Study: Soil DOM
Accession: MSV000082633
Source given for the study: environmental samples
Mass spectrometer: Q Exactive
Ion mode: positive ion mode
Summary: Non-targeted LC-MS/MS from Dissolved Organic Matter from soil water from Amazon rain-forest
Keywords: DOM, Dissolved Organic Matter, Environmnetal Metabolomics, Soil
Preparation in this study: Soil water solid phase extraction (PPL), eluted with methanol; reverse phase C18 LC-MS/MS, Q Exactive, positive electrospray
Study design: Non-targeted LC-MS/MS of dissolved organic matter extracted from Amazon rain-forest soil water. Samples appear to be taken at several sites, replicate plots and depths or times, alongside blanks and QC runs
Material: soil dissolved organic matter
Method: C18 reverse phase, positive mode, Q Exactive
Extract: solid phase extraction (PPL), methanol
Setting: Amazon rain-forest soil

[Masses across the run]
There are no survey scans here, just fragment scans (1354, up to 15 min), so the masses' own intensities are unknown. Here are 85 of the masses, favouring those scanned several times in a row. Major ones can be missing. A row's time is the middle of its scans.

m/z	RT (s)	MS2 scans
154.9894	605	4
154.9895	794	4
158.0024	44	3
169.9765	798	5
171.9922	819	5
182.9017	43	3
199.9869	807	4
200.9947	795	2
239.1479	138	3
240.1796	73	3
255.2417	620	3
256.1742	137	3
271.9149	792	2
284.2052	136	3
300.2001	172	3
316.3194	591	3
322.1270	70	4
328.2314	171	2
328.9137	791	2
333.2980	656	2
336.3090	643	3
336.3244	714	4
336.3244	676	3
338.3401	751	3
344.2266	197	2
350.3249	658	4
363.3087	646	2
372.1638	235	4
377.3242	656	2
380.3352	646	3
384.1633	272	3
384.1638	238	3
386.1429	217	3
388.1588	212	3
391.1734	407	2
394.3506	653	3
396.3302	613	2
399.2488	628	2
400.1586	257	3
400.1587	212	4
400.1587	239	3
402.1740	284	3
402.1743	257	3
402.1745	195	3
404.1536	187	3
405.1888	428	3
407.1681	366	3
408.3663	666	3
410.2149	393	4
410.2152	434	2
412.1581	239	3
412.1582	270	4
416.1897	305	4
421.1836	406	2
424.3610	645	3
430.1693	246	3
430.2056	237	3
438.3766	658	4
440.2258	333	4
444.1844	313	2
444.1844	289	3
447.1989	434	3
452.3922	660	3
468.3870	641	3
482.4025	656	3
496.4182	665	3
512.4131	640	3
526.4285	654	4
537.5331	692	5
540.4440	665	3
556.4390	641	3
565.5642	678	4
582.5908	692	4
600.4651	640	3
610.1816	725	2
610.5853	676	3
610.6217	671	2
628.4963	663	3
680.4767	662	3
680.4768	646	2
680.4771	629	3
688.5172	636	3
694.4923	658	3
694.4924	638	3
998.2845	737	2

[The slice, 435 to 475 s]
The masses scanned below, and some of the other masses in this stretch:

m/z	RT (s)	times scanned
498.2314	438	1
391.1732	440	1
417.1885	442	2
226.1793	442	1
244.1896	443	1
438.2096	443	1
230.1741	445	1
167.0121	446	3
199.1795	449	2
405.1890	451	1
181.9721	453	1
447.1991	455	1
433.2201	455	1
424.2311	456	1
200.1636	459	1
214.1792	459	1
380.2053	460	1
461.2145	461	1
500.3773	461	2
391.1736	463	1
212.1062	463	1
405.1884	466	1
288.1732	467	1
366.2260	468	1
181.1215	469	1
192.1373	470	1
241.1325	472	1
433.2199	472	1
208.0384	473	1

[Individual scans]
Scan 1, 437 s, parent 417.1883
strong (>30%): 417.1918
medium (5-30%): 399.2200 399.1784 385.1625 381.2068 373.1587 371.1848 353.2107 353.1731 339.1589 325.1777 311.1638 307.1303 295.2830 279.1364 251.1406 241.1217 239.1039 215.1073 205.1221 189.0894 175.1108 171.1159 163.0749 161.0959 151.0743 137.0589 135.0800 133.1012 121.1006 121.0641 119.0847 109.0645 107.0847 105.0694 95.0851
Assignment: Neutral losses: H2O to 399.1784, CH4O to 385.1625, CH2O2 + H2O to 353.1731. Small ions: 171.1159 C13H15+, 135.0800 C9H11O+, 133.1012 C10H13+, 121.1006 C9H13+, 121.0641 C8H9O+, 119.0847 C9H11+, 109.0645 C7H9O+, 107.0847 C8H11+, 105.0694 C8H9+, 95.0851 C7H11+. No formula scored well. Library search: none.

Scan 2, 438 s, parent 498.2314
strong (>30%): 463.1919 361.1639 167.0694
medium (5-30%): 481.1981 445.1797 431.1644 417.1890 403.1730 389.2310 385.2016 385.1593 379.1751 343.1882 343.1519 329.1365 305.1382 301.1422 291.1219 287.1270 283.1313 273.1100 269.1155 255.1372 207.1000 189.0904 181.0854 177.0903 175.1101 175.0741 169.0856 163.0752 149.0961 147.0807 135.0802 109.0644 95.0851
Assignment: Ion formula C24H36NO10+; adduct and structure open. Estimated probability 0.96.
Assigned peaks:
  417.1890 C23H29O7+
  403.1730 C22H27O7+
  389.2310 C23H33O5+
  379.1751 C23H25NO4+•
  361.1639 C20H25O6+
  343.1882 C21H27O4+
  305.1382 C17H21O5+
  301.1422 C18H21O4+
  291.1219 C16H19O5+
  287.1270 C17H19O4+
  273.1100 C16H17O4+
  269.1155 C17H17O3+
  255.1372 C17H19O2+
  207.1000 C12H15O3+
  189.0904 C12H13O2+
  181.0854 C10H13O3+
  177.0903 C11H13O2+
  175.1101 C12H15O+
  175.0741 C11H11O2+
  169.0856 C9H13O3+
  167.0694 C9H11O3+
  163.0752 C10H11O2+
  149.0961 C10H13O+
  147.0807 C10H11O+
  135.0802 C9H11O+
  109.0644 C7H9O+
  95.0851 C7H11+

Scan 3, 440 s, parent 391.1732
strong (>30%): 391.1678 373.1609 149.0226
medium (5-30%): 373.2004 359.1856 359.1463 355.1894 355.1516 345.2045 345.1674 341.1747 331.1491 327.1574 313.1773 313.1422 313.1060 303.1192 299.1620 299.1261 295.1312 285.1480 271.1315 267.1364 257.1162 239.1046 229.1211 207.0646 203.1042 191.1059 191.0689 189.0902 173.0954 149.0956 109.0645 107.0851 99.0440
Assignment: Neutral losses: CH4O to 359.1463, CH2O2 to 345.1674, CH2O2 + H2O to 327.1574. Small ions: 149.0956 C10H13O+, 109.0645 C7H9O+, 107.0851 C8H11+, 99.0440 C5H7O2+. No formula scored well. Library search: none.

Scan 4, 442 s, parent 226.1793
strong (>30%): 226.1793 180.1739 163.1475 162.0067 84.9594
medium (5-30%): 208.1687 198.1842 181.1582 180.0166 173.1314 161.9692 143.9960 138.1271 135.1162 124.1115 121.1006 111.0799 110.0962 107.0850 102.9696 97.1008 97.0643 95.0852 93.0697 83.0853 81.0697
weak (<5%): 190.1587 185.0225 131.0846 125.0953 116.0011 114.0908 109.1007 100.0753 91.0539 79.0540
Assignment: Ion formula probably C13H24NO2+. Estimated probability 0.80.
Assigned peaks:
  226.1793 C13H24NO2+ precursor
  208.1687 C13H22NO+
  198.1842 C12H24NO+
  181.1582 C12H21O+
  180.1739 C12H22N+
  173.1314 C13H17+
  163.1475 C12H19+
  138.1271 C9H16N+
  135.1162 C10H15+
  131.0846 C10H11+
  125.0953 C8H13O+
  124.1115 C8H14N+
  121.1006 C9H13+
  114.0908 C6H12NO+
  111.0799 C7H11O+
  110.0962 C7H12N+
  109.1007 C8H13+
  107.0850 C8H11+
  100.0753 C5H10NO+
  97.1008 C7H13+
  97.0643 C6H9O+
  95.0852 C7H11+
  93.0697 C7H9+
  91.0539 C7H7+
  83.0853 C6H11+
  81.0697 C6H9+
  79.0540 C6H7+

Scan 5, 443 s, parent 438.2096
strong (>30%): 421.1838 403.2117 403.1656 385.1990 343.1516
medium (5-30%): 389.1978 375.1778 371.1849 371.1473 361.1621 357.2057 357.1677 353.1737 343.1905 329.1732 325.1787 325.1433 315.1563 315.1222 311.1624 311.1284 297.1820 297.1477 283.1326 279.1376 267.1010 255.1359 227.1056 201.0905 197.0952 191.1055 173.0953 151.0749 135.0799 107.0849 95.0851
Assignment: C22H32NO8+; most likely C22H28O8 as [M+NH4]+. No structure assigned. Estimated probability 0.95.
Assigned peaks:
  421.1838 C22H29O8+
  375.1778 C21H27O6+
  371.1473 C21H23O6+
  361.1621 C20H25O6+
  357.1677 C21H25O5+
  343.1516 C20H23O5+
  329.1732 C20H25O4+
  325.1787 C21H25O3+
  311.1624 C20H23O3+
  297.1477 C19H21O3+
  279.1376 C19H19O2+
  227.1056 C15H15O2+
  201.0905 C13H13O2+
  197.0952 C14H13O+
  191.1055 C12H15O2+
  173.0953 C12H13O+
  151.0749 C9H11O2+
  135.0799 C9H11O+
  107.0849 C8H11+
  95.0851 C7H11+

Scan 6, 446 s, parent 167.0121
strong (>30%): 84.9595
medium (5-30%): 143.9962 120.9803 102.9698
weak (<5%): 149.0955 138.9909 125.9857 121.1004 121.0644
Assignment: Reads as inorganic or metal-containing ion. Estimated probability 0.80.

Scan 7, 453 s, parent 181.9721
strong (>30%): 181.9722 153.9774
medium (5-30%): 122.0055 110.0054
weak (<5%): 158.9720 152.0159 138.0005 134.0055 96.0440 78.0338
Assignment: C7H4NOS2+; most likely C7H3NOS2 as [M+H]+. No structure assigned. Estimated probability 0.78.
Assigned peaks:
  181.9722 C7H4NOS2+ precursor
  153.9774 C6H4NS2+
  122.0055 C6H4NS+
  110.0054 C5H4NS+

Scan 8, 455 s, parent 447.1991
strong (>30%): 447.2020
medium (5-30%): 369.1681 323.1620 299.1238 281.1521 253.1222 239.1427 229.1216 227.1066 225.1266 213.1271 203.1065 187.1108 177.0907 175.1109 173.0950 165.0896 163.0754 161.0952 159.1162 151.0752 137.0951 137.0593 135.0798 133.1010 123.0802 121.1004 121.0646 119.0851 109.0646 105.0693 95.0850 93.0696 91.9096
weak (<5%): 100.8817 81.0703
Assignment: Ion formula probably C24H31O8+. Estimated probability 0.87.
Assigned peaks:
  447.2020 C24H31O8+ precursor
  369.1681 C22H25O5+
  323.1620 C21H23O3+
  281.1521 C19H21O2+
  253.1222 C17H17O2+
  239.1427 C17H19O+
  229.1216 C15H17O2+
  227.1066 C15H15O2+
  225.1266 C16H17O+
  213.1271 C15H17O+
  203.1065 C13H15O2+
  187.1108 C13H15O+
  177.0907 C11H13O2+
  175.1109 C12H15O+
  173.0950 C12H13O+
  165.0896 C10H13O2+
  163.0754 C10H11O2+
  161.0952 C11H13O+
  159.1162 C12H15+
  151.0752 C9H11O2+
  137.0951 C9H13O+
  137.0593 C8H9O2+
  135.0798 C9H11O+
  133.1010 C10H13+
  123.0802 C8H11O+
  121.1004 C9H13+
  121.0646 C8H9O+
  119.0851 C9H11+
  109.0646 C7H9O+
  105.0693 C8H9+
  95.0850 C7H11+
  93.0696 C7H9+
  81.0703 C6H9+

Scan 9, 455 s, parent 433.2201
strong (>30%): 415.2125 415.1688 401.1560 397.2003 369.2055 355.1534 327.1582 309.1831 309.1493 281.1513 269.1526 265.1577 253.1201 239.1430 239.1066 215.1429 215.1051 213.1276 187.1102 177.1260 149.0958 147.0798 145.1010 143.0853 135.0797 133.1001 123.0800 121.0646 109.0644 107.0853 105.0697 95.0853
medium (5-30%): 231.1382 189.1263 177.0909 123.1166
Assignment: C24H33O7+; most likely C24H32O7 as [M+H]+. No structure assigned. Estimated probability 0.84.
Ranked candidates for C24H32O7 [M+H]+:
  Atranone T, CC1=CCC2=C(C(C)C)C(O)C(=O)OC2(C)CCC(C)=C2OC(=O)C3C2C1OC3(C)O 0.19
  Atranone F, CC(=O)OC1C(C)=CCC2C(C(C)C)=CC(=O)OC2(C)CCC(C)=C2OC(=O)CC21O 0.03
  not listed 0.78
Assigned peaks:
  397.2003 C24H29O5+
  369.2055 C23H29O4+
  355.1534 C21H23O5+
  327.1582 C20H23O4+
  309.1831 C21H25O2+
  269.1526 C18H21O2+
  265.1577 C19H21O+
  239.1430 C17H19O+
  239.1066 C16H15O2+
  215.1429 C15H19O+
  215.1051 C14H15O2+
  189.1263 C13H17O+
  187.1102 C13H15O+
  177.1260 C12H17O+
  177.0909 C11H13O2+
  149.0958 C10H13O+
  147.0798 C10H11O+
  145.1010 C11H13+
  143.0853 C11H11+
  135.0797 C9H11O+
  133.1001 C10H13+
  123.1166 C9H15+
  123.0800 C8H11O+
  121.0646 C8H9O+
  109.0644 C7H9O+
  107.0853 C8H11+
  105.0697 C8H9+
  95.0853 C7H11+

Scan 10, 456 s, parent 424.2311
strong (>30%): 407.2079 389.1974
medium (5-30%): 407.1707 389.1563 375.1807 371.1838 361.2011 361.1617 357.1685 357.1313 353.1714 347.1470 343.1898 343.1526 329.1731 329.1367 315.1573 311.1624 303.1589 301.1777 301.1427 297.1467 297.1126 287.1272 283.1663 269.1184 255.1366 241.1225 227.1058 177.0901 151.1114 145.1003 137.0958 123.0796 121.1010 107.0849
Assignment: C22H34NO7+; most likely C22H30O7 as [M+NH4]+. No structure assigned.

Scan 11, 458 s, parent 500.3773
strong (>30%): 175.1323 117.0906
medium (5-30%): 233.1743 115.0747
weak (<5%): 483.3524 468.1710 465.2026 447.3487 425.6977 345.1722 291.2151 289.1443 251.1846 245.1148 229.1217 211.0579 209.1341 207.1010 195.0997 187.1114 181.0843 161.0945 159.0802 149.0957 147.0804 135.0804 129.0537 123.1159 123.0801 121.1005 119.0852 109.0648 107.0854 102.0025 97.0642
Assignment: Likely PPG (8), CC(O)COC(C)COC(C)COC(C)COC(C)COC(C)COC(C)COC(C)CO (C24H50O9, [M+NH4]+). Estimated probability 0.74.
Ranked candidates for C24H50O9 [M+NH4]+:
  PPG (8), CC(O)COC(C)COC(C)COC(C)COC(C)COC(C)COC(C)COC(C)CO 0.74
  OCCCOCCCOCCCOCCCOCCCOCCCOCCCOCCCO 0.05
  CC(O)COC(C)COC(C)COC(C)COCC(C)OCC(C)OCC(C)OCC(C)O 0.04
  not listed 0.17
Assigned peaks:
  233.1743 C12H25O4+
  175.1323 C9H19O3+
  117.0906 C6H13O2+
  115.0747 C6H11O2+

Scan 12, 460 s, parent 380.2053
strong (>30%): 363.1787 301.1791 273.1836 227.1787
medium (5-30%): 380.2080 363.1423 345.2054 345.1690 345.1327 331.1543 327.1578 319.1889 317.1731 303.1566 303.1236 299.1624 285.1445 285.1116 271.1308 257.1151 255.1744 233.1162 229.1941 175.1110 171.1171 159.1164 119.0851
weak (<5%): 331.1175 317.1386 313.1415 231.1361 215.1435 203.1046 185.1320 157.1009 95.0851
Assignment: C20H30NO6+; most likely C20H26O6 as [M+NH4]+. No structure assigned. Estimated probability 0.98.
Ranked candidates for C20H26O6 [M+NH4]+:
  gibberellin A25, C=C1CC23CC1CCC2C1(C(=O)O)CCCC(C)(C(=O)O)C1C3C(=O)O 0.24
  not listed 0.76
Assigned peaks:
  380.2080 C20H30NO6+ precursor
  363.1787 C20H27O6+
  345.1690 C20H25O5+
  327.1578 C20H23O4+
  319.1889 C19H27O4+
  317.1731 C19H25O4+
  313.1415 C19H21O4+
  301.1791 C19H25O3+
  299.1624 C19H23O3+
  285.1116 C17H17O4+
  273.1836 C18H25O2+
  271.1308 C17H19O3+
  233.1162 C14H17O3+
  231.1361 C15H19O2+
  229.1941 C17H25+
  227.1787 C17H23+
  185.1320 C14H17+
  175.1110 C12H15O+
  171.1171 C13H15+
  159.1164 C12H15+
  157.1009 C12H13+
  119.0851 C9H11+
  95.0851 C7H11+

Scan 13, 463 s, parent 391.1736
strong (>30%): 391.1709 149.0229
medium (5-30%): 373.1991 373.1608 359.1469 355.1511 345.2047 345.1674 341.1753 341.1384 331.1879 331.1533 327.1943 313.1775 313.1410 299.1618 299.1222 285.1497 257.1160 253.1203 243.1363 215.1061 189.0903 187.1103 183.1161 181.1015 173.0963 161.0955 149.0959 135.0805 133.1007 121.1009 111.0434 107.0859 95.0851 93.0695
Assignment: Neutral losses: CH4O to 359.1469, CH2O2 to 345.1674. Small ions: 149.0959 C10H13O+, 133.1007 C10H13+, 121.1009 C9H13+, 111.0434 C6H7O2+, 95.0851 C7H11+, 93.0695 C7H9+. No formula scored well. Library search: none.

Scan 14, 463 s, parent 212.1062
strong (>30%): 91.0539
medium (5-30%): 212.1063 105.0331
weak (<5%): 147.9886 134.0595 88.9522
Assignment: Ion formula C14H14NO+; adduct and structure open. Estimated probability 1.00.
Assigned peaks:
  212.1063 C14H14NO+ precursor
  105.0331 C7H5O+
  91.0539 C7H7+

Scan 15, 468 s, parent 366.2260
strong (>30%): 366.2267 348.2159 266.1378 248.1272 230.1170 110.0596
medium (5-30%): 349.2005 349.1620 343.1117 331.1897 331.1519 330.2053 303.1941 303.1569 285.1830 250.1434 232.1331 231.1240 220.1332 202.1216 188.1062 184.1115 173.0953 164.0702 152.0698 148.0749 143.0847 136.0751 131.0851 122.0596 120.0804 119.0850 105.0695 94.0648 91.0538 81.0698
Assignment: Ion formula C20H32NO5+; adduct and structure open. Estimated probability 0.98.
Assigned peaks:
  366.2267 C20H32NO5+ precursor
  349.2005 C20H29O5+
  348.2159 C20H30NO4+
  331.1897 C20H27O4+
  330.2053 C20H28NO3+
  303.1941 C19H27O3+
  303.1569 C18H23O4+
  285.1830 C19H25O2+
  266.1378 C14H20NO4+
  250.1434 C14H20NO3+
  248.1272 C14H18NO3+
  232.1331 C14H18NO2+
  231.1240 C14H17NO2+•
  220.1332 C13H18NO2+
  202.1216 C13H16NO+
  188.1062 C12H14NO+
  184.1115 C13H14N+
  173.0953 C12H13O+
  164.0702 C9H10NO2+
  152.0698 C8H10NO2+
  148.0749 C9H10NO+
  143.0847 C11H11+
  136.0751 C8H10NO+
  131.0851 C10H11+
  122.0596 C7H8NO+
  120.0804 C8H10N+
  119.0850 C9H11+
  110.0596 C6H8NO+
  105.0695 C8H9+
  94.0648 C6H8N+
  91.0538 C7H7+
  81.0698 C6H9+

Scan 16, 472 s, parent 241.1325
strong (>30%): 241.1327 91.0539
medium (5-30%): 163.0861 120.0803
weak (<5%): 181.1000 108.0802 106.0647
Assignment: Tentatively 1,3-Dibenzylurea, O=C(NCc1ccccc1)NCc1ccccc1 (C15H16N2O, [M+H]+). Estimated probability 0.52.
Ranked candidates for C15H16N2O [M+H]+:
  1,3-Dibenzylurea, O=C(NCc1ccccc1)NCc1ccccc1 0.52
  not listed 0.48
Assigned peaks:
  241.1327 C15H17N2O+ precursor
  181.1000 C14H13+
  163.0861 C9H11N2O+
  120.0803 C8H10N+
  91.0539 C7H7+

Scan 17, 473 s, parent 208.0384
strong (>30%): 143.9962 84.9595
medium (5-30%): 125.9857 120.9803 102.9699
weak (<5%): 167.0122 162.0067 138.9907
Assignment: Reads as calcium adduct ion (CaC7H10N3O2+). Estimated probability 0.80.

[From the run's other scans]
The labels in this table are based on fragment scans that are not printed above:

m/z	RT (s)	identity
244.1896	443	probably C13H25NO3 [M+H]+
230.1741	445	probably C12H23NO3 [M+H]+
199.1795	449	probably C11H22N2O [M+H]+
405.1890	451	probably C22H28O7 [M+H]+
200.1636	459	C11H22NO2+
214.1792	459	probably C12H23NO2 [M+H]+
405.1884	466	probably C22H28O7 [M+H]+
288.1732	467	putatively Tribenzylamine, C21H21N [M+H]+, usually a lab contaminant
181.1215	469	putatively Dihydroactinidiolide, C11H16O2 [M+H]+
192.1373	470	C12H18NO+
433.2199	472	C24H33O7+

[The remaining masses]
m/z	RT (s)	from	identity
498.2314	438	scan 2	C24H36NO10+
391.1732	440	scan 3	unlabelled
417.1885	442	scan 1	unlabelled
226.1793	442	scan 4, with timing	probably [M+H-H2O]+ of the molecule that gives 244.1896 (C13H25NO3)
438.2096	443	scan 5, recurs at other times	probably C22H28O8 [M+NH4]+ (perhaps background, or a peak's tail)
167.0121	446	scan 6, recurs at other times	probably an inorganic or metal-containing ion (perhaps background, or a peak's tail)
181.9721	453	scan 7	probably C7H3NOS2 [M+H]+
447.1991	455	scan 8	tentatively C24H31O8+
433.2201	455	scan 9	probably C24H32O7 [M+H]+
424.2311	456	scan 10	probably C22H30O7 [M+NH4]+
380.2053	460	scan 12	probably C20H26O6 [M+NH4]+
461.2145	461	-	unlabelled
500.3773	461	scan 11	likely PPG (8), C24H50O9 [M+NH4]+, usually a lab contaminant
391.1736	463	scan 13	unlabelled
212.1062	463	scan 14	C14H14NO+
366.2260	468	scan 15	C20H32NO5+
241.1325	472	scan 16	tentatively 1,3-Dibenzylurea, C15H16N2O [M+H]+
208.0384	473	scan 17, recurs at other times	probably a calcium adduct ion (perhaps background, or a peak's tail)

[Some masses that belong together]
- At 443 s, 2 masses probably come from one molecule, C13H25NO3: 244.1896 [M+H]+ and 226.1793 [M+H-H2O]+.